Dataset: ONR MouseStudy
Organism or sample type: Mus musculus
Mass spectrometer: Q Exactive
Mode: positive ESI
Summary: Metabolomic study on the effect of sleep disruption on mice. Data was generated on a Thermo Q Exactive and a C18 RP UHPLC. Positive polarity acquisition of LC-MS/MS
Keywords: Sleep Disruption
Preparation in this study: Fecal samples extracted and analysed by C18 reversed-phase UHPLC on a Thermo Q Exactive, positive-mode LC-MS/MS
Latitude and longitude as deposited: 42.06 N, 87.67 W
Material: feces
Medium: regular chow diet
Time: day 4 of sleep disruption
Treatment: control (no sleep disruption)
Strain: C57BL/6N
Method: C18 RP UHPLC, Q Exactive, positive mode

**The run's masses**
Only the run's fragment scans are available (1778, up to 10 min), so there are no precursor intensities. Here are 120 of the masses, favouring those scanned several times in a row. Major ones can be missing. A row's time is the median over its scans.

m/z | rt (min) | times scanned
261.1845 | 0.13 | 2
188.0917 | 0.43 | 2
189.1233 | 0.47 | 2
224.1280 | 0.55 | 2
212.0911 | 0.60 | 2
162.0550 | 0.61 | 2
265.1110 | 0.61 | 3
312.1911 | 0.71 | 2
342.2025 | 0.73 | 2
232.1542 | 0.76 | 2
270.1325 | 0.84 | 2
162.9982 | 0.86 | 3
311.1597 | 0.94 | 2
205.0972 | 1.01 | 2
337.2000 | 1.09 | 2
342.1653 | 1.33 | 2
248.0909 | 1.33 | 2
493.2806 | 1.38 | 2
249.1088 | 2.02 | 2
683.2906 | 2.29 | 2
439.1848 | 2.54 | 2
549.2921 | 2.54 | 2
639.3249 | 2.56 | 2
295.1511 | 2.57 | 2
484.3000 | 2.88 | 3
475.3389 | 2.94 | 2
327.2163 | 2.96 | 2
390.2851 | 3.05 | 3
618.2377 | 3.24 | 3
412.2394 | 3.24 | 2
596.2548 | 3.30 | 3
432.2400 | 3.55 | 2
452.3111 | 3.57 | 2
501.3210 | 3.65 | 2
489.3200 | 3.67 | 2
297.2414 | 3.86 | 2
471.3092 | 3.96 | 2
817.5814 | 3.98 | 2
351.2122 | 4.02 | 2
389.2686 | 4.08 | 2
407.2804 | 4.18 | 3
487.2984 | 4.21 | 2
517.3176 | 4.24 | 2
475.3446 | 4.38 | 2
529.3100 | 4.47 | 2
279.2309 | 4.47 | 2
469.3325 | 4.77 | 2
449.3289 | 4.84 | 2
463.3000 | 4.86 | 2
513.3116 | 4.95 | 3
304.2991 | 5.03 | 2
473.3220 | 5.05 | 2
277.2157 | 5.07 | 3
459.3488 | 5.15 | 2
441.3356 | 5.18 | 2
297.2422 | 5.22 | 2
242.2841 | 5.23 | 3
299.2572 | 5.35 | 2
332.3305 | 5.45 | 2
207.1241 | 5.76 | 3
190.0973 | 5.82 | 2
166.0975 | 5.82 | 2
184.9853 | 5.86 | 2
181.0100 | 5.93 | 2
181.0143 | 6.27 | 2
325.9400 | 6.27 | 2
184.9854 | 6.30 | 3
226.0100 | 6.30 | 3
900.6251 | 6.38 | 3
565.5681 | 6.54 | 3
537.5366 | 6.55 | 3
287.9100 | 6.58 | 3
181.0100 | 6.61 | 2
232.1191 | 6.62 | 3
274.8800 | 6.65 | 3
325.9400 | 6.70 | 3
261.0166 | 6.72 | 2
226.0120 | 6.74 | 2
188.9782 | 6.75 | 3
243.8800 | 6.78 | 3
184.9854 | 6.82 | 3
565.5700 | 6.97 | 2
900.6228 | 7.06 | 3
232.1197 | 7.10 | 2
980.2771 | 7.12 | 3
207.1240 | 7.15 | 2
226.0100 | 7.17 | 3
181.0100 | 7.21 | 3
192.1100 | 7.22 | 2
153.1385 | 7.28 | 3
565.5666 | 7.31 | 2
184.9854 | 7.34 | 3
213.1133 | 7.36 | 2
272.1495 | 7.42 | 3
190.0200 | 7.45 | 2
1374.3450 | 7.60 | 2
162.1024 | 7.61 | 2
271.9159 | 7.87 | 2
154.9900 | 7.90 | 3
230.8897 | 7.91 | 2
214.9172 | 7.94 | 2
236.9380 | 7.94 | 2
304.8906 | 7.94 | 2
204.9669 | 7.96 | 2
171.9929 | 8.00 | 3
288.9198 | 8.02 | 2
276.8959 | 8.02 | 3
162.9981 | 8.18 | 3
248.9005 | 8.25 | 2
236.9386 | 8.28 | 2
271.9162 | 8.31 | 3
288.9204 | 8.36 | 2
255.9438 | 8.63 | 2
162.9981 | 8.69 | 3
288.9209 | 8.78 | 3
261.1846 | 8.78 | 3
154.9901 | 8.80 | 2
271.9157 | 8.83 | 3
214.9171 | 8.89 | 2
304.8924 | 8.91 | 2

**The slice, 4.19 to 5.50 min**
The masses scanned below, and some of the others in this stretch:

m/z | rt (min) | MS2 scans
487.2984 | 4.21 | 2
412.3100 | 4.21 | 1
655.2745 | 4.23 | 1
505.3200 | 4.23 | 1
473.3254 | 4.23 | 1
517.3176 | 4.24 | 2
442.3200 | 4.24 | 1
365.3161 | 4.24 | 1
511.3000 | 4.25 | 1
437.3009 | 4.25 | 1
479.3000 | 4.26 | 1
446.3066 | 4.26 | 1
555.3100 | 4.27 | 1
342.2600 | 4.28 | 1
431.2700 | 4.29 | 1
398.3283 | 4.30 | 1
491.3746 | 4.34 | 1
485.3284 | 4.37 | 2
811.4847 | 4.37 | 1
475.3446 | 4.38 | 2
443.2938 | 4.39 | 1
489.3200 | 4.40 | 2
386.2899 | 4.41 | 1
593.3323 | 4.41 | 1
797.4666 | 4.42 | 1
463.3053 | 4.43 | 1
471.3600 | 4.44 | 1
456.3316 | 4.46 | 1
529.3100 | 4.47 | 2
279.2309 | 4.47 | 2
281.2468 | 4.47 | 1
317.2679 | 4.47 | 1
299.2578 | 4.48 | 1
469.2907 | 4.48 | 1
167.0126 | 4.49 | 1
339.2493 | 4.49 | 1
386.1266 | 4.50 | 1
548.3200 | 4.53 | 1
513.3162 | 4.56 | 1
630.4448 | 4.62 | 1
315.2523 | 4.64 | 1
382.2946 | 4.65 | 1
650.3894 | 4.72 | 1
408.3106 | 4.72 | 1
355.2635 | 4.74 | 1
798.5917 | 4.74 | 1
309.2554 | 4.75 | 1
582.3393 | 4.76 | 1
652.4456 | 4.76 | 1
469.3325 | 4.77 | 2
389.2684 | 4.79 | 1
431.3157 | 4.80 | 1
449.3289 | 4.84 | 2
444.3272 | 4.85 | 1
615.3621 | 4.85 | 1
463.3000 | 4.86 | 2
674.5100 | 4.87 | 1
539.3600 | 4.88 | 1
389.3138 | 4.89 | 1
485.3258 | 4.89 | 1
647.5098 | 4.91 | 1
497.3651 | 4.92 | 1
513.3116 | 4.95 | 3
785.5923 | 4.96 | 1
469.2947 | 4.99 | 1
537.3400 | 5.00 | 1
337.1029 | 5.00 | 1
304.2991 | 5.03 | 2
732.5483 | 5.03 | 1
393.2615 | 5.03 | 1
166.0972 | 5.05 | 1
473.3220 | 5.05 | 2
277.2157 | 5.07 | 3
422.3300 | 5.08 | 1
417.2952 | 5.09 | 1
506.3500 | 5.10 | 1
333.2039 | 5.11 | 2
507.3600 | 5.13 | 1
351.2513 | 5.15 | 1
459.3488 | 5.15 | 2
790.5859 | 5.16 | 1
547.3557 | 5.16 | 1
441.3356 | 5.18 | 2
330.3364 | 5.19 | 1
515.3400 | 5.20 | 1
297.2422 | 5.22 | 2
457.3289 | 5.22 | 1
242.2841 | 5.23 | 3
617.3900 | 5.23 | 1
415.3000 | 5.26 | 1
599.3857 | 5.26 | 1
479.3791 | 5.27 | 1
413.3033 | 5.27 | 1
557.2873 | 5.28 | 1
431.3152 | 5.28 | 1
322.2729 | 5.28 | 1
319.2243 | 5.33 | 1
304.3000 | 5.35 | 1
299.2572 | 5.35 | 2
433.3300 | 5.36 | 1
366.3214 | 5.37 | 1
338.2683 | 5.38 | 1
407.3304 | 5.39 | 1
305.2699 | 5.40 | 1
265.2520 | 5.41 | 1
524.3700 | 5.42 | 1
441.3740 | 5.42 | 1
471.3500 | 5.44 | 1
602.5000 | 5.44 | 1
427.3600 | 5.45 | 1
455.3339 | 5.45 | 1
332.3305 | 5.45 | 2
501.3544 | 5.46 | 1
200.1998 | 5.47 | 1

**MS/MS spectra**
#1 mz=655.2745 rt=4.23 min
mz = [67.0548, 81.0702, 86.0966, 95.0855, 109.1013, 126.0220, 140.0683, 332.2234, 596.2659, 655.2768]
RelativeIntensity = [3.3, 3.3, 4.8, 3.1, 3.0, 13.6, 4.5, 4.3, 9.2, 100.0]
Ion formula probably C36H39N4O8+.
Peak formulas, by exact mass:
- 67.0548 C5H7+
- 81.0702 C6H9+
- 86.0966 C5H12N+
- 95.0855 C7H11+
- 109.1013 C8H13+
- 140.0683 C5H8N4O+•
- 332.2234 C20H30NO3+
- 655.2768 C36H39N4O8+ (precursor)

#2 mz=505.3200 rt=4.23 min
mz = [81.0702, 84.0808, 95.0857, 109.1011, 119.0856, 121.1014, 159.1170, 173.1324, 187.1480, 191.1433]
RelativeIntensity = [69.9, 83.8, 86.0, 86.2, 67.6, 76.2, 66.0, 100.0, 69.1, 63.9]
Low-mass fragments fit 173.1324 C13H17+, 159.1170 C12H15+, 119.0856 C9H11+, 109.1011 C8H13+, 95.0857 C7H11+, 84.0808 C5H10N+, 81.0702 C6H9+. Often a marker: 84.0808 (lysine or pipecolate immonium); isomers are possible.

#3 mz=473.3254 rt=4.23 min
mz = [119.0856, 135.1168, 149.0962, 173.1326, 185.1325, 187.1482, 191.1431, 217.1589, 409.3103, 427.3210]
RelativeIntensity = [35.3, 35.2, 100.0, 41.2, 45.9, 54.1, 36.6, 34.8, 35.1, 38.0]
Precursor loses CH2O2 to 427.3210, CH2O2 + H2O to 409.3103. Low-mass fragments fit 173.1326 C13H17+, 135.1168 C10H15+, 119.0856 C9H11+.

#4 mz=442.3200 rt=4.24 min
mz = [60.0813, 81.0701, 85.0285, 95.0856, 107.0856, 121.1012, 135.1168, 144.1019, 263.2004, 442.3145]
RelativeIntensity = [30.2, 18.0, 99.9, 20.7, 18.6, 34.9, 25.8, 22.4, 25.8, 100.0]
A weak lead: CAR 17:2;O2, C24H43NO6, [M+H]+.
Peak formulas, by exact mass:
- 60.0813 C3H10N+
- 81.0701 C6H9+
- 85.0285 C4H5O2+
- 95.0856 C7H11+
- 107.0856 C8H11+
- 135.1168 C10H15+
- 144.1019 C7H14NO2+
- 263.2004 C17H27O2+ (loss of C7H17NO4)
- 442.3145 C24H44NO6+ (precursor)

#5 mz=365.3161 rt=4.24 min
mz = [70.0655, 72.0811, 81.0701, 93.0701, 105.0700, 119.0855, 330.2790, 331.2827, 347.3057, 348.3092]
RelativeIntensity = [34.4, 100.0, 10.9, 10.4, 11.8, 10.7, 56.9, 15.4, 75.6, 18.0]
A weak lead: FA 18:3;O amide of putrescine, C22H40N2O2, [M+H]+.
Peak formulas, by exact mass:
- 70.0655 C4H8N+
- 72.0811 C4H10N+
- 81.0701 C6H9+
- 93.0701 C7H9+
- 105.0700 C8H9+
- 119.0855 C9H11+
- 330.2790 C22H36NO+ (loss of H2O + NH3)
- 347.3057 C22H39N2O+ (loss of H2O)

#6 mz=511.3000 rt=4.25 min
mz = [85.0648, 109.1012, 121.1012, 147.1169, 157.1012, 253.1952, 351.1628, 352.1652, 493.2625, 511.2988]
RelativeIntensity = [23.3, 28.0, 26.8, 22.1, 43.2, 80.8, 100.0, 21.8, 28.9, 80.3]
Low-mass fragments fit 157.1012 C12H13+, 147.1169 C11H15+, 109.1012 C8H13+.

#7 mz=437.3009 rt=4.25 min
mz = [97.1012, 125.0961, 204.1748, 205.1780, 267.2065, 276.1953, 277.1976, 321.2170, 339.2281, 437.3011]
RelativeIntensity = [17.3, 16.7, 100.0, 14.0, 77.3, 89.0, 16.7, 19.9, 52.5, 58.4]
Ion formula probably C24H41N2O5+.
Peak formulas, by exact mass:
- 97.1012 C7H13+
- 125.0961 C8H13O+
- 204.1748 C14H22N+
- 267.2065 C15H27N2O2+ (loss of C9H14O3)
- 276.1953 C17H26NO2+ (loss of C7H15NO3)
- 321.2170 C18H29N2O3+ (loss of C6H12O2)
- 339.2281 C18H31N2O4+ (loss of C6H10O)
- 437.3011 C24H41N2O5+ (precursor)

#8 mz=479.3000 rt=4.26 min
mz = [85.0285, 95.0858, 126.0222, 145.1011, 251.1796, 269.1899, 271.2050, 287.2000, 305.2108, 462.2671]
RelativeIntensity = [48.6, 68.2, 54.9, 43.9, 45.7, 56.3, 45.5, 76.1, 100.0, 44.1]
Ion formula probably C27H43O7+.
Peak formulas, by exact mass:
- 85.0285 C4H5O2+
- 95.0858 C7H11+
- 145.1011 C11H13+
- 251.1796 C19H23+
- 269.1899 C19H25O+
- 271.2050 C19H27O+
- 287.2000 C19H27O2+ (loss of C8H16O5)
- 305.2108 C19H29O3+ (loss of C8H14O4)

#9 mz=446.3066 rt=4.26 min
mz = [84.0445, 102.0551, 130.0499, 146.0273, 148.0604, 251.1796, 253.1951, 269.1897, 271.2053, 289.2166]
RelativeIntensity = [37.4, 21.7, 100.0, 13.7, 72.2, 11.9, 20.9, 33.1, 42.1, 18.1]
Low-mass fragments fit 130.0499 C5H8NO3+, 102.0551 C4H8NO2+, 84.0445 C4H6NO+. Often a marker: 84.0445 (glutamate or glutamine fragment); isomers are possible.

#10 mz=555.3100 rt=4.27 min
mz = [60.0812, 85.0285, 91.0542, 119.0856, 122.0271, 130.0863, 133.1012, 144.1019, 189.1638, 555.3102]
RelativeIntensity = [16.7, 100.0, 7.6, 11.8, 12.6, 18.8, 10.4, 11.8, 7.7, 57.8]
Low-mass fragments fit 133.1012 C10H13+, 119.0856 C9H11+, 91.0542 C7H7+, 85.0285 C4H5O2+, 60.0812 C3H10N+. Often a marker: 85.0285 (the acylcarnitine marker); isomers are possible.

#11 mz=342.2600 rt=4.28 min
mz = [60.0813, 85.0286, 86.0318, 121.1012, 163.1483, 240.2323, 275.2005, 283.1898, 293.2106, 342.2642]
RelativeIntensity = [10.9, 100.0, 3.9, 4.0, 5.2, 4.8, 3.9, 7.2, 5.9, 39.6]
Ion formula probably C19H36NO4+.
Peak formulas, by exact mass:
- 60.0813 C3H10N+
- 85.0286 C4H5O2+
- 163.1483 C12H19+ (loss of C7H17NO4)
- 240.2323 C15H30NO+ (loss of C4H6O3)
- 283.1898 C16H27O4+ (loss of C3H9N)
- 293.2106 C18H29O3+
- 342.2642 C19H36NO4+ (precursor)

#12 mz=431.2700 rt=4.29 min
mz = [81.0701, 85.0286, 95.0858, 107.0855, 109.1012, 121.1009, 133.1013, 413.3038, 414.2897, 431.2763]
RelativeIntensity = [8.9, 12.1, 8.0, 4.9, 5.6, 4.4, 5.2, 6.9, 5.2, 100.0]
Low-mass fragments fit 133.1013 C10H13+, 109.1012 C8H13+, 107.0855 C8H11+, 95.0858 C7H11+, 85.0286 C4H5O2+, 81.0701 C6H9+.

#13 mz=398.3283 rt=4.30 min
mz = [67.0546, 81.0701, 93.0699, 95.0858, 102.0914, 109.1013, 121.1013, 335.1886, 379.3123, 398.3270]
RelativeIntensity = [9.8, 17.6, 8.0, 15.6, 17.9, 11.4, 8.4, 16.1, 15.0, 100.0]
Ion formula probably C23H44NO4+. A better scan would help confirm this.
Peak formulas, by exact mass:
- 67.0546 C5H7+
- 81.0701 C6H9+
- 93.0699 C7H9+
- 95.0858 C7H11+
- 102.0914 C5H12NO+
- 109.1013 C8H13+
- 398.3270 C23H44NO4+ (precursor)

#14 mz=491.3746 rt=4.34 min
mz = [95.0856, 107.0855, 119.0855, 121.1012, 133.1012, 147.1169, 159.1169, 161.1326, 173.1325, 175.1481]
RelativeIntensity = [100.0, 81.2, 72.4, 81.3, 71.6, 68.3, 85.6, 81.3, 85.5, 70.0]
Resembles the [M+H-H2O]+ spectrum of Panaxatriol (CC1(C)CCCC(C)(C2CCC3(C)C2C(O)CC2C4(C)CCC(O)C(C)(C)C4C(O)CC23C)O1, m/z 459.3833); the precursor differs by +O2. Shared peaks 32, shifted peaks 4. That gives C30H51O5+. Likely change: two more oxygens. The formula is firmer than the structure.
Peak formulas, by exact mass:
- 95.0856 C7H11+
- 107.0855 C8H11+
- 119.0855 C9H11+
- 133.1012 C10H13+
- 147.1169 C11H15+
- 159.1169 C12H15+
- 161.1326 C12H17+
- 173.1325 C13H17+
- 175.1481 C13H19+

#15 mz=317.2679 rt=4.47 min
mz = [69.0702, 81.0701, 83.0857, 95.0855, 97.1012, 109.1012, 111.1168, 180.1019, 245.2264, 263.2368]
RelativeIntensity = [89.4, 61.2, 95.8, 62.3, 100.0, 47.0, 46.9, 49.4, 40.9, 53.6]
C18H37O4+; most likely C18H36O4 as [M+H]+. No structure assigned.
Peak formulas, by exact mass:
- 69.0702 C5H9+
- 81.0701 C6H9+
- 83.0857 C6H11+
- 95.0855 C7H11+
- 97.1012 C7H13+
- 109.1012 C8H13+
- 111.1168 C8H15+
- 245.2264 C18H29+
- 263.2368 C18H31O+ (loss of 3 H2O)

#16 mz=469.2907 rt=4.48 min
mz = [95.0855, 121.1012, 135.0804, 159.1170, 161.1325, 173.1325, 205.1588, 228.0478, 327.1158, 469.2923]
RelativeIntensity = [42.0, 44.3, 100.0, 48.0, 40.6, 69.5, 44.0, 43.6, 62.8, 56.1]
Ion formula C29H41O5+; adduct and structure open.
Peak formulas, by exact mass:
- 95.0855 C7H11+
- 135.0804 C9H11O+
- 159.1170 C12H15+
- 161.1325 C12H17+
- 173.1325 C13H17+
- 205.1588 C14H21O+
- 469.2923 C29H41O5+ (precursor)

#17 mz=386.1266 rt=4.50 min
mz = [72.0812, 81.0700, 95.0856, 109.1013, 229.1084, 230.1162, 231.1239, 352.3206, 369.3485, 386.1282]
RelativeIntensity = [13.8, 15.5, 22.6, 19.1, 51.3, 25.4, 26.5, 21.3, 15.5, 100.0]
Ion formula probably C18H20N5O3S+.
Peak formulas, by exact mass:
- 72.0812 C4H10N+
- 81.0700 C6H9+
- 95.0856 C7H11+
- 109.1013 C8H13+
- 229.1084 C12H13N4O+ (loss of C6H7NO2S)
- 231.1239 C12H15N4O+ (loss of C6H5NO2S)
- 386.1282 C18H20N5O3S+ (precursor)

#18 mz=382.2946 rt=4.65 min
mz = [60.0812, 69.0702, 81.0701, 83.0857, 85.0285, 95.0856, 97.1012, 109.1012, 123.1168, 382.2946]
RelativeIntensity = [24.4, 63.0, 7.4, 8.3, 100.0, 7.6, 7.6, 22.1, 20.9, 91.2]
[M+H]+ of CAR 15:2, C22H39NO4 (rule-based lipid annotation).
Peak formulas, by exact mass:
- 60.0812 C3H10N+
- 69.0702 C5H9+
- 81.0701 C6H9+
- 83.0857 C6H11+
- 85.0285 C4H5O2+
- 95.0856 C7H11+
- 97.1012 C7H13+
- 109.1012 C8H13+
- 123.1168 C9H15+
- 382.2946 C22H40NO4+ (precursor)

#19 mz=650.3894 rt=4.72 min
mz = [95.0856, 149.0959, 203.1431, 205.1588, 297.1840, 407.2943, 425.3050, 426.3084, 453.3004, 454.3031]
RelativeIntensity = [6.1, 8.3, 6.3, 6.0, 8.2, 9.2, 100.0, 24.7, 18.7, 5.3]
C35H56NO10+; most likely C35H52O10 as [M+NH4]+. No structure assigned.
Peak formulas, by exact mass:
- 95.0856 C7H11+
- 149.0959 C10H13O+
- 203.1431 C14H19O+
- 205.1588 C14H21O+
- 297.1840 C20H25O2+
- 407.2943 C28H39O2+
- 425.3050 C28H41O3+
- 453.3004 C29H41O4+ (loss of C6H15NO6)

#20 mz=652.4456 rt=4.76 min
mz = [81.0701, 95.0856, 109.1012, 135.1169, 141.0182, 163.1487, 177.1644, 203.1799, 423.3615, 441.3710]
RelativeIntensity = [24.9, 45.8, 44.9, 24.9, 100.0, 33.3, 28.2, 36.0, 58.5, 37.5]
C36H62NO9+; most likely C36H58O9 as [M+NH4]+. No structure assigned.
Peak formulas, by exact mass:
- 81.0701 C6H9+
- 95.0856 C7H11+
- 109.1012 C8H13+
- 135.1169 C10H15+
- 141.0182 C6H5O4+
- 163.1487 C12H19+
- 177.1644 C13H21+
- 203.1799 C15H23+
- 423.3615 C30H47O+
- 441.3710 C30H49O2+

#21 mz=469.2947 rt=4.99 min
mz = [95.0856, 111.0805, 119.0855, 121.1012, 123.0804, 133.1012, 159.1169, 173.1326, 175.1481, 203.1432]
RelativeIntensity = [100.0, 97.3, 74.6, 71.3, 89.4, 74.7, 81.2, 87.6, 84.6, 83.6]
Ion formula C29H41O5+; adduct and structure open.
Peak formulas, by exact mass:
- 95.0856 C7H11+
- 111.0805 C7H11O+
- 119.0855 C9H11+
- 123.0804 C8H11O+
- 133.1012 C10H13+
- 159.1169 C12H15+
- 173.1326 C13H17+
- 175.1481 C13H19+
- 203.1432 C14H19O+

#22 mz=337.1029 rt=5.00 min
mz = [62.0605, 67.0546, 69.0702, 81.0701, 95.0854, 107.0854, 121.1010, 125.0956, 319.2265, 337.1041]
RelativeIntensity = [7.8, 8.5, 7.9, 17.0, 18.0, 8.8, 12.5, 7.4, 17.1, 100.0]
Ion formula probably C18H18NaO5+. The call may need more than this one scan.
Peak formulas, by exact mass:
- 67.0546 C5H7+
- 69.0702 C5H9+
- 81.0701 C6H9+
- 95.0854 C7H11+
- 107.0854 C8H11+
- 125.0956 C8H13O+
- 337.1041 C18H18NaO5+ (precursor)

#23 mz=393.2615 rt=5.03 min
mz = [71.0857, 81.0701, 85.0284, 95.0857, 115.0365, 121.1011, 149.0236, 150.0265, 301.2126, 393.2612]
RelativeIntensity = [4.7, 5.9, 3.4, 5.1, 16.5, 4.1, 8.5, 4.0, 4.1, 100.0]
C21H38NaO5+; most likely C21H38O5 as [M+Na]+. No structure assigned.
Peak formulas, by exact mass:
- 71.0857 C5H11+
- 81.0701 C6H9+
- 85.0284 C4H5O2+
- 95.0857 C7H11+
- 115.0365 C3H8NaO3+
- 301.2126 C18H30NaO2+ (loss of C3H8O3)
- 393.2612 C21H38NaO5+ (precursor)

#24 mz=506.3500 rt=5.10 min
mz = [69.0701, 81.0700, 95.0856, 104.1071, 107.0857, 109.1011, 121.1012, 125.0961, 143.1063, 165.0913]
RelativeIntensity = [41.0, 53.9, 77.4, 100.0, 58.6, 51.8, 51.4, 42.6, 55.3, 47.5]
Ion formula C29H48NO6+; adduct and structure open.
Peak formulas, by exact mass:
- 69.0701 C5H9+
- 81.0700 C6H9+
- 95.0856 C7H11+
- 107.0857 C8H11+
- 109.1011 C8H13+
- 125.0961 C8H13O+
- 143.1063 C8H15O2+
- 165.0913 C10H13O2+

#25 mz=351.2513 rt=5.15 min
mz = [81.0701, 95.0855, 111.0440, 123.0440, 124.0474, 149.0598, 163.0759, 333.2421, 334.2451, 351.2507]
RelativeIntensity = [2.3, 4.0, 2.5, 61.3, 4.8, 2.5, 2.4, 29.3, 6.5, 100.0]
Ion formula probably C21H35O4+. A better scan would help confirm this.
Peak formulas, by exact mass:
- 95.0855 C7H11+
- 111.0440 C6H7O2+
- 123.0440 C7H7O2+
- 149.0598 C9H9O2+
- 333.2421 C21H33O3+ (loss of H2O)
- 351.2507 C21H35O4+ (precursor)

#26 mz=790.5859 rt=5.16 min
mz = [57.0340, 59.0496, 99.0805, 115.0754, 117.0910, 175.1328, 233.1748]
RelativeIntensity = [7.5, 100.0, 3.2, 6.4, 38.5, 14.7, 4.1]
Likely CC(O)COC(C)COC(C)COC(C)COC(C)COC(C)COC(C)COC(C)COC(C)COC(C)COC(C)COC(C)COC(C)CO (C39H80O14, [M+NH4]+).
Peak formulas, by exact mass:
- 57.0340 C3H5O+
- 59.0496 C3H7O+
- 115.0754 C6H11O2+
- 117.0910 C6H13O2+
- 175.1328 C9H19O3+
- 233.1748 C12H25O4+
Chance of each structure for C39H80O14 [M+NH4]+:
- CC(O)COC(C)COC(C)COC(C)COC(C)COC(C)COC(C)COC(C)COC(C)COC(C)COC(C)COC(C)COC(C)CO 0.77
- not listed 0.23

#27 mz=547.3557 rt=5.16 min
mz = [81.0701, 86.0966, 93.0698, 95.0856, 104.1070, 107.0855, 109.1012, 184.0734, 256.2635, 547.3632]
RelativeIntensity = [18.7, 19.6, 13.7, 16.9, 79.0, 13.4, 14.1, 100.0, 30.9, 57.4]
Tentative formulas, best first: C31H51N2O4S+ 0.28. Low-mass fragments fit 109.1012 C8H13+, 107.0855 C8H11+, 104.1070 C5H14NO+, 95.0856 C7H11+, 93.0698 C7H9+, 86.0966 C5H12N+, 81.0701 C6H9+. Often a marker: 104.1070 (choline); isomers are possible.

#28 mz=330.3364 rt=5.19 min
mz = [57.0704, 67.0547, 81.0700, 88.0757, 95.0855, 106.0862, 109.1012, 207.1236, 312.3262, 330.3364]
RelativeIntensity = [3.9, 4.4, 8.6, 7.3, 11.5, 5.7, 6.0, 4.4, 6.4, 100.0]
Ion formula probably C20H44NO2+.
Peak formulas, by exact mass:
- 57.0704 C4H9+
- 67.0547 C5H7+
- 81.0700 C6H9+
- 88.0757 C4H10NO+
- 95.0855 C7H11+
- 106.0862 C4H12NO2+
- 109.1012 C8H13+
- 312.3262 C20H42NO+ (loss of H2O)
- 330.3364 C20H44NO2+ (precursor)

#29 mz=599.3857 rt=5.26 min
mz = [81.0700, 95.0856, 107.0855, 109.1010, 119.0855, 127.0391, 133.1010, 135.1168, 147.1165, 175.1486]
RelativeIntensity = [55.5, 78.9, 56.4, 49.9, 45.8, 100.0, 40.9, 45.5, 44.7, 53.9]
Tentative formulas, best first: C36H56O5P+ 0.12. Low-mass fragments fit 147.1165 C11H15+, 135.1168 C10H15+, 133.1010 C10H13+, 119.0855 C9H11+, 109.1010 C8H13+, 107.0855 C8H11+, 95.0856 C7H11+, 81.0700 C6H9+.

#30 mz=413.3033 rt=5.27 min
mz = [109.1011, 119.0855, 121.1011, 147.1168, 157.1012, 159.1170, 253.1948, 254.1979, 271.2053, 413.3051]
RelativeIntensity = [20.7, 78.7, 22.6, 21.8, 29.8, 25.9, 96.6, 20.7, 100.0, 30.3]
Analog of diosgenin (CC1CCC2(OC1)OC1CC3C4CC=C5CC(O)CCC5(C)C4CCC3(C)C1C2C); mass difference -2.0157, -H2. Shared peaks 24, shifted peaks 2. Formula C27H40O3, [M+H]+. The scaffold is a hypothesis.
Peak formulas, by exact mass:
- 109.1011 C8H13+
- 119.0855 C9H11+
- 147.1168 C11H15+
- 157.1012 C12H13+
- 159.1170 C12H15+
- 253.1948 C19H25+ (loss of C8H16O3)
- 271.2053 C19H27O+ (loss of C8H14O2)
- 413.3051 C27H41O3+ (precursor)

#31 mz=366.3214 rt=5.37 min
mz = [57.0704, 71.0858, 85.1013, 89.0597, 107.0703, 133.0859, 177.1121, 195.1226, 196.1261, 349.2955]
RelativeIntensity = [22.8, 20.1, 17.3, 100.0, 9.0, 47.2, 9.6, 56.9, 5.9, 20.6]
C19H44NO5+; most likely C19H40O5 as [M+NH4]+. No structure assigned.
Peak formulas, by exact mass:
- 57.0704 C4H9+
- 71.0858 C5H11+
- 85.1013 C6H13+
- 107.0703 C4H11O3+
- 195.1226 C8H19O5+ (loss of C11H25N)
- 349.2955 C19H41O5+ (loss of NH3)
Chance of each structure for C19H40O5 [M+NH4]+:
- 2-[2-[2-(2-undecoxyethoxy)ethoxy]ethoxy]ethanol, CCCCCCCCCCCOCCOCCOCCOCCO 0.50
- 2-[2-[2-[2-(9-methyldecoxy)ethoxy]ethoxy]ethoxy]ethanol, CC(C)CCCCCCCCOCCOCCOCCOCCO 0.04
- not listed 0.46

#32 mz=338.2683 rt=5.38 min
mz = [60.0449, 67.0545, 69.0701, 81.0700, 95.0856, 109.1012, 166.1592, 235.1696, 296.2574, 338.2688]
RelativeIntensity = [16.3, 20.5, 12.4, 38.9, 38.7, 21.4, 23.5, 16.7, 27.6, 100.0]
Ion formula C20H36NO3+; adduct and structure open.
Peak formulas, by exact mass:
- 60.0449 C2H6NO+
- 67.0545 C5H7+
- 69.0701 C5H9+
- 81.0700 C6H9+
- 95.0856 C7H11+
- 109.1012 C8H13+
- 166.1592 C11H20N+ (loss of C9H16O3)
- 235.1696 C15H23O2+ (loss of C5H13NO)
- 296.2574 C18H34NO2+ (loss of C2H2O)
- 338.2688 C20H36NO3+ (precursor)

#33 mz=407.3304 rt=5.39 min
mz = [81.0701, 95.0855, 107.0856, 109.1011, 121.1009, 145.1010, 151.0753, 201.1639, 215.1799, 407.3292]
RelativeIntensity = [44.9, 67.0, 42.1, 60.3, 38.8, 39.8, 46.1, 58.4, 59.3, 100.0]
Ion formula C29H43O+; adduct and structure open.
Peak formulas, by exact mass:
- 81.0701 C6H9+
- 95.0855 C7H11+
- 107.0856 C8H11+
- 109.1011 C8H13+
- 145.1010 C11H13+
- 201.1639 C15H21+
- 215.1799 C16H23+ (loss of C13H20O)
- 407.3292 C29H43O+ (precursor)

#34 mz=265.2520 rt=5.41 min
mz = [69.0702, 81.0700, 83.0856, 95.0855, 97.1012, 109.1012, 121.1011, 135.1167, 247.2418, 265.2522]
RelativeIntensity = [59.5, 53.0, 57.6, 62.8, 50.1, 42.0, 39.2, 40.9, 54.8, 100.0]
Ion formula C18H33O+; adduct and structure open. Class: Fatty Acyls.
Peak formulas, by exact mass:
- 69.0702 C5H9+ (loss of C13H24O)
- 81.0700 C6H9+ (loss of C12H24O)
- 83.0856 C6H11+ (loss of C12H22O)
- 95.0855 C7H11+ (loss of C11H22O)
- 97.1012 C7H13+ (loss of C11H20O)
- 109.1012 C8H13+ (loss of C10H20O)
- 135.1167 C10H15+ (loss of C8H18O)
- 247.2418 C18H31+ (loss of H2O)
- 265.2522 C18H33O+ (precursor)

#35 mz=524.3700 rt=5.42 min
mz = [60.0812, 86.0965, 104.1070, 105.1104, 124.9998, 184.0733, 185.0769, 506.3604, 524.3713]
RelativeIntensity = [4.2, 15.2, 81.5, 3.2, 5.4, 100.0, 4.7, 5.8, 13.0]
Fragments are those of a lysophosphatidylcholine. Mass fits LPC 18:0, C26H54NO7P, as [M+H]+.
Peak formulas, by exact mass:
- 60.0812 C3H10N+
- 86.0965 C5H12N+
- 104.1070 C5H14NO+
- 124.9998 C2H6O4P+
- 184.0733 C5H15NO4P+
- 506.3604 C26H53NO6P+ (loss of H2O)
- 524.3713 C26H55NO7P+ (precursor)

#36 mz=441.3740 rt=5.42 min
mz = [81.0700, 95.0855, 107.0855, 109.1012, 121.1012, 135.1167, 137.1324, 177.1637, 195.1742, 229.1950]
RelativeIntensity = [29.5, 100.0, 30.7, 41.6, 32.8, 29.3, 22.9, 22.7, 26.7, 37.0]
Ion formula C30H49O2+; adduct and structure open. Class: Prenol lipids.
Peak formulas, by exact mass:
- 81.0700 C6H9+
- 95.0855 C7H11+
- 107.0855 C8H11+
- 109.1012 C8H13+
- 135.1167 C10H15+
- 137.1324 C10H17+
- 177.1637 C13H21+
- 195.1742 C13H23O+
- 229.1950 C17H25+

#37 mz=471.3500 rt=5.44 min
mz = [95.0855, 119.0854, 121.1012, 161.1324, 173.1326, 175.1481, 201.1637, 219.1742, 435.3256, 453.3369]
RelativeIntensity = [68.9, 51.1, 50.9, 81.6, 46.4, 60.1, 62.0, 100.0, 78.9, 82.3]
C30H47O4+; most likely C30H46O4 as [M+H]+. No structure assigned.
Peak formulas, by exact mass:
- 95.0855 C7H11+
- 119.0854 C9H11+
- 161.1324 C12H17+
- 173.1326 C13H17+
- 175.1481 C13H19+
- 201.1637 C15H21+
- 219.1742 C15H23O+
- 435.3256 C30H43O2+ (loss of 2 H2O)
- 453.3369 C30H45O3+ (loss of H2O)

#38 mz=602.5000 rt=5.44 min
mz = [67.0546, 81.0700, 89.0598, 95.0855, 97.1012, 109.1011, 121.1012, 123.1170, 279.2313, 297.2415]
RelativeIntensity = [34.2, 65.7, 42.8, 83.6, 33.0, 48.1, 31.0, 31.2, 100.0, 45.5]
C34H68NO7+; most likely C34H64O7 as [M+NH4]+. No structure assigned.
Peak formulas, by exact mass:
- 67.0546 C5H7+
- 81.0700 C6H9+
- 95.0855 C7H11+
- 97.1012 C7H13+
- 109.1011 C8H13+
- 123.1170 C9H15+
- 279.2313 C18H31O2+
- 297.2415 C18H33O3+

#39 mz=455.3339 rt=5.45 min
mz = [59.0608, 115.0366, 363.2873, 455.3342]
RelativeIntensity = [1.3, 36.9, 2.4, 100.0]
C24H48NaO6+; most likely C24H48O6 as [M+Na]+. No structure assigned.
Peak formulas, by exact mass:
- 115.0366 C3H8NaO3+
- 455.3342 C24H48NaO6+ (precursor)

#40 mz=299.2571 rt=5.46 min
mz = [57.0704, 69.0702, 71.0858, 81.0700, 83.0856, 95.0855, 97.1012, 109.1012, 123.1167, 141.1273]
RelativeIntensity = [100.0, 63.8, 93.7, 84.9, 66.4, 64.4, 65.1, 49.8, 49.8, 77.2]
Ion formula C18H35O3+; adduct and structure open. Class: Fatty Acyls.
Peak formulas, by exact mass:
- 57.0704 C4H9+
- 69.0702 C5H9+
- 71.0858 C5H11+
- 81.0700 C6H9+
- 83.0856 C6H11+
- 95.0855 C7H11+
- 97.1012 C7H13+
- 109.1012 C8H13+ (loss of C10H22O3)
- 123.1167 C9H15+ (loss of C9H20O3)
- 141.1273 C9H17O+ (loss of C9H18O2)

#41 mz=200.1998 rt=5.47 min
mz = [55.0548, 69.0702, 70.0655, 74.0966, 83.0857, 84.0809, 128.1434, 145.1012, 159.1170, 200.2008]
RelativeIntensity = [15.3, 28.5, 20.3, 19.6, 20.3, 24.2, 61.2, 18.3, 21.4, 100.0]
C12H26NO+; most likely C12H25NO as [M+H]+. No structure assigned.
Peak formulas, by exact mass:
- 55.0548 C4H7+ (loss of C8H19NO)
- 69.0702 C5H9+ (loss of C7H17NO)
- 70.0655 C4H8N+ (loss of C8H18O)
- 74.0966 C4H12N+ (loss of C8H14O)
- 83.0857 C6H11+ (loss of C6H15NO)
- 84.0809 C5H10N+ (loss of C7H16O)
- 128.1434 C8H18N+ (loss of C4H8O)
- 200.2008 C12H26NO+ (precursor)

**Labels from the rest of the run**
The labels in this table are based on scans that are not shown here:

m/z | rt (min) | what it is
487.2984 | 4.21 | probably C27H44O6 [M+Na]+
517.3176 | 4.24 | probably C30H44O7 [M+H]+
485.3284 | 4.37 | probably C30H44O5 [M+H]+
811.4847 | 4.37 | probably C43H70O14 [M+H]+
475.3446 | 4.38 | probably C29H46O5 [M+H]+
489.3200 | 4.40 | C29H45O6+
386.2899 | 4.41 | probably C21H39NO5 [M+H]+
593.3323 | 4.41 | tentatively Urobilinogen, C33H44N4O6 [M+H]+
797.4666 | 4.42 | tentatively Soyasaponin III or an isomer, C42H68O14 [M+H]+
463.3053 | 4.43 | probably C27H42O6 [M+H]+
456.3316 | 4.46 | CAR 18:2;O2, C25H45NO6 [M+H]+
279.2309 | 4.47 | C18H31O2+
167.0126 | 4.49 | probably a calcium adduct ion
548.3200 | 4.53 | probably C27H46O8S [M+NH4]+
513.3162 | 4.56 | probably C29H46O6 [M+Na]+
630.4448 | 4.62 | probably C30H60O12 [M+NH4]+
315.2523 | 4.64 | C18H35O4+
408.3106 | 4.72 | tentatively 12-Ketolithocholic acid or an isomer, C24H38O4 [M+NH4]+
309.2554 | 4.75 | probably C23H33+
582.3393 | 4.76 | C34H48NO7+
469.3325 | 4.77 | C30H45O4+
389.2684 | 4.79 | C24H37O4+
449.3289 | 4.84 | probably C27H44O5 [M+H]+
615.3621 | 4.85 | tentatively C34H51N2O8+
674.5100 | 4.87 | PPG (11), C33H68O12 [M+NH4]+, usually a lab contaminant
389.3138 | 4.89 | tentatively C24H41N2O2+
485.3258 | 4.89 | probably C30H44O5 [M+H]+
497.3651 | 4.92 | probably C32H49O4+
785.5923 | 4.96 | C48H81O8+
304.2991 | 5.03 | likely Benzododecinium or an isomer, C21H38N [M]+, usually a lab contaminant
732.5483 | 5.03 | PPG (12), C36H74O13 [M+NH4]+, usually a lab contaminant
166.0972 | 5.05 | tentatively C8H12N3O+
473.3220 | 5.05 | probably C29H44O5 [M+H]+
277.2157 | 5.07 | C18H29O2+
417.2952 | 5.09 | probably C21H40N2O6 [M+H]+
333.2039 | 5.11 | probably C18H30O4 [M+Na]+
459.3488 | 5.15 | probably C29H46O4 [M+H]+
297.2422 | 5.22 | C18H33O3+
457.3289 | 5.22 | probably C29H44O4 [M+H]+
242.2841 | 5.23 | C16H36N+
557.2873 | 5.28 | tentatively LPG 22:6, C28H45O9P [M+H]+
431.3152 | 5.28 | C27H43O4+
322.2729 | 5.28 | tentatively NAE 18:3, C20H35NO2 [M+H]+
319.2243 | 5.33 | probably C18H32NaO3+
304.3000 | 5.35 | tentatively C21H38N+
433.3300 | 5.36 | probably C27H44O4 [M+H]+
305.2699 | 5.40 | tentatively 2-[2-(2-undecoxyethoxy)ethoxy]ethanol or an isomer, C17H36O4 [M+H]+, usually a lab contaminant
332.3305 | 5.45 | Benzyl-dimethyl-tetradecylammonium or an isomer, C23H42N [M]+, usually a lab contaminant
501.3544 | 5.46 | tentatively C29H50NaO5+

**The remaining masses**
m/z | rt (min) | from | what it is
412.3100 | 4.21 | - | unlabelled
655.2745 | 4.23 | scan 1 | tentatively C36H39N4O8+
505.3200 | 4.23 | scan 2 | unlabelled
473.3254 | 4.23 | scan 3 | unlabelled
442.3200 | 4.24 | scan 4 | tentatively CAR 17:2;O2, C24H43NO6 [M+H]+
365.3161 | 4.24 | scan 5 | tentatively FA 18:3;O amide of putrescine, C22H40N2O2 [M+H]+
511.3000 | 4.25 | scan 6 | unlabelled
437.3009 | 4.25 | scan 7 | tentatively C24H41N2O5+
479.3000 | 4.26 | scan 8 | tentatively C27H43O7+
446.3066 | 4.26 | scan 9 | unlabelled
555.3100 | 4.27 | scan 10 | unlabelled
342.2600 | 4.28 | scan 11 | tentatively C19H36NO4+
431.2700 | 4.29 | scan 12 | unlabelled
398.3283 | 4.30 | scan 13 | tentatively C23H44NO4+
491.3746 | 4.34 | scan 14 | C30H51O5+
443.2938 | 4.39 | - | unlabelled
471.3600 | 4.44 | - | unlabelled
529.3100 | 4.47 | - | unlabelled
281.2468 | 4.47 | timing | probably [M+H-2H2O]+ of the molecule that gives 317.2679 (C18H36O4)
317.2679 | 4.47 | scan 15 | probably C18H36O4 [M+H]+
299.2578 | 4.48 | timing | probably [M+H-H2O]+ of the molecule that gives 317.2679 (C18H36O4)
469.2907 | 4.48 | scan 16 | C29H41O5+
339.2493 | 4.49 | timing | probably [M+Na]+ of the molecule that gives 317.2679 (C18H36O4)
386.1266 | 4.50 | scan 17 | tentatively C18H20N5O3S+
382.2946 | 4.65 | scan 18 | CAR 15:2, C22H39NO4 [M+H]+
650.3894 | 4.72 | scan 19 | probably C35H52O10 [M+NH4]+
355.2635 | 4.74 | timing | probably [M+H-2H2O]+ of the molecule that gives 408.3106 (tentatively 12-Ketolithocholic acid or an isomer)
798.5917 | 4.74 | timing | probably [2M+NH4]+ of the molecule that gives 408.3106 (tentatively 12-Ketolithocholic acid or an isomer)
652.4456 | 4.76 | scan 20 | probably C36H58O9 [M+NH4]+
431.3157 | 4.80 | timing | probably [M+H-H2O]+ of the molecule that gives 449.3289 (C27H44O5)
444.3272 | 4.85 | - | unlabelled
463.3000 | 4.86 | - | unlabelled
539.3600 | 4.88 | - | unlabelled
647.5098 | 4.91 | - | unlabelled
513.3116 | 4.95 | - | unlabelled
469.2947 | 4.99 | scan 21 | C29H41O5+
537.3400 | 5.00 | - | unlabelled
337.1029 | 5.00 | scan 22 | tentatively C18H18NaO5+
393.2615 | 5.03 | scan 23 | probably C21H38O5 [M+Na]+
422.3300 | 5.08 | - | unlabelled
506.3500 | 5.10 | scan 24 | C29H48NO6+
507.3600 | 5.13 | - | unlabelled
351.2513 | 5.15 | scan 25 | tentatively C21H35O4+
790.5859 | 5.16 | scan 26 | likely CC(O)COC(C)COC(C)COC(C)COC(C)COC(C)COC(C)COC(C)COC(C)COC(C)COC(C)COC(C)COC(C)CO, C39H80O14 [M+NH4]+, usually a lab contaminant
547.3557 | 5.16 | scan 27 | unlabelled
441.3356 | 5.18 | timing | probably [M+H-H2O]+ of the molecule that gives 459.3488 (C29H46O4)
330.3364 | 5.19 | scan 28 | tentatively C20H44NO2+
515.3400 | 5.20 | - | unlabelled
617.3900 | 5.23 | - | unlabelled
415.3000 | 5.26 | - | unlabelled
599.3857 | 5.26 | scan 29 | unlabelled
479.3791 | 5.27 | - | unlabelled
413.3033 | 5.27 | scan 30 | probably C27H40O3 [M+H]+
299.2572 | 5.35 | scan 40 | C18H35O3+
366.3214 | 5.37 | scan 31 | probably C19H40O5 [M+NH4]+
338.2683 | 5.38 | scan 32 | C20H36NO3+
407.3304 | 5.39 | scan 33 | C29H43O+
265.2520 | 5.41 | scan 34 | C18H33O+
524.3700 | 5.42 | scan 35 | LPC 18:0, C26H54NO7P [M+H]+
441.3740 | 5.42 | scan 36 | C30H49O2+
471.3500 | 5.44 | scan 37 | probably C30H46O4 [M+H]+
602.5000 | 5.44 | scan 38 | probably C34H64O7 [M+NH4]+
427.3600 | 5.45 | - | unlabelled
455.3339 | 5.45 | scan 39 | probably C24H48O6 [M+Na]+
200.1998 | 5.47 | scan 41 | probably C12H25NO [M+H]+

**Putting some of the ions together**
- At 4.47 min, 4 masses probably come from one molecule, C18H36O4: 317.2679 [M+H]+, 339.2493 [M+Na]+, 299.2578 [M+H-H2O]+ and 281.2468 [M+H-2H2O]+.
- At 4.72 min, 3 masses probably come from one molecule, tentatively 12-Ketolithocholic acid or an isomer (C24H38O4): 408.3106 [M+NH4]+, 355.2635 [M+H-2H2O]+ and 798.5917 [2M+NH4]+.
- At 4.84 min, 2 masses probably come from one molecule, C27H44O5: 449.3289 [M+H]+ and 431.3157 [M+H-H2O]+.
- At 5.15 min, 2 masses probably come from one molecule, C29H46O4: 459.3488 [M+H]+ and 441.3356 [M+H-H2O]+.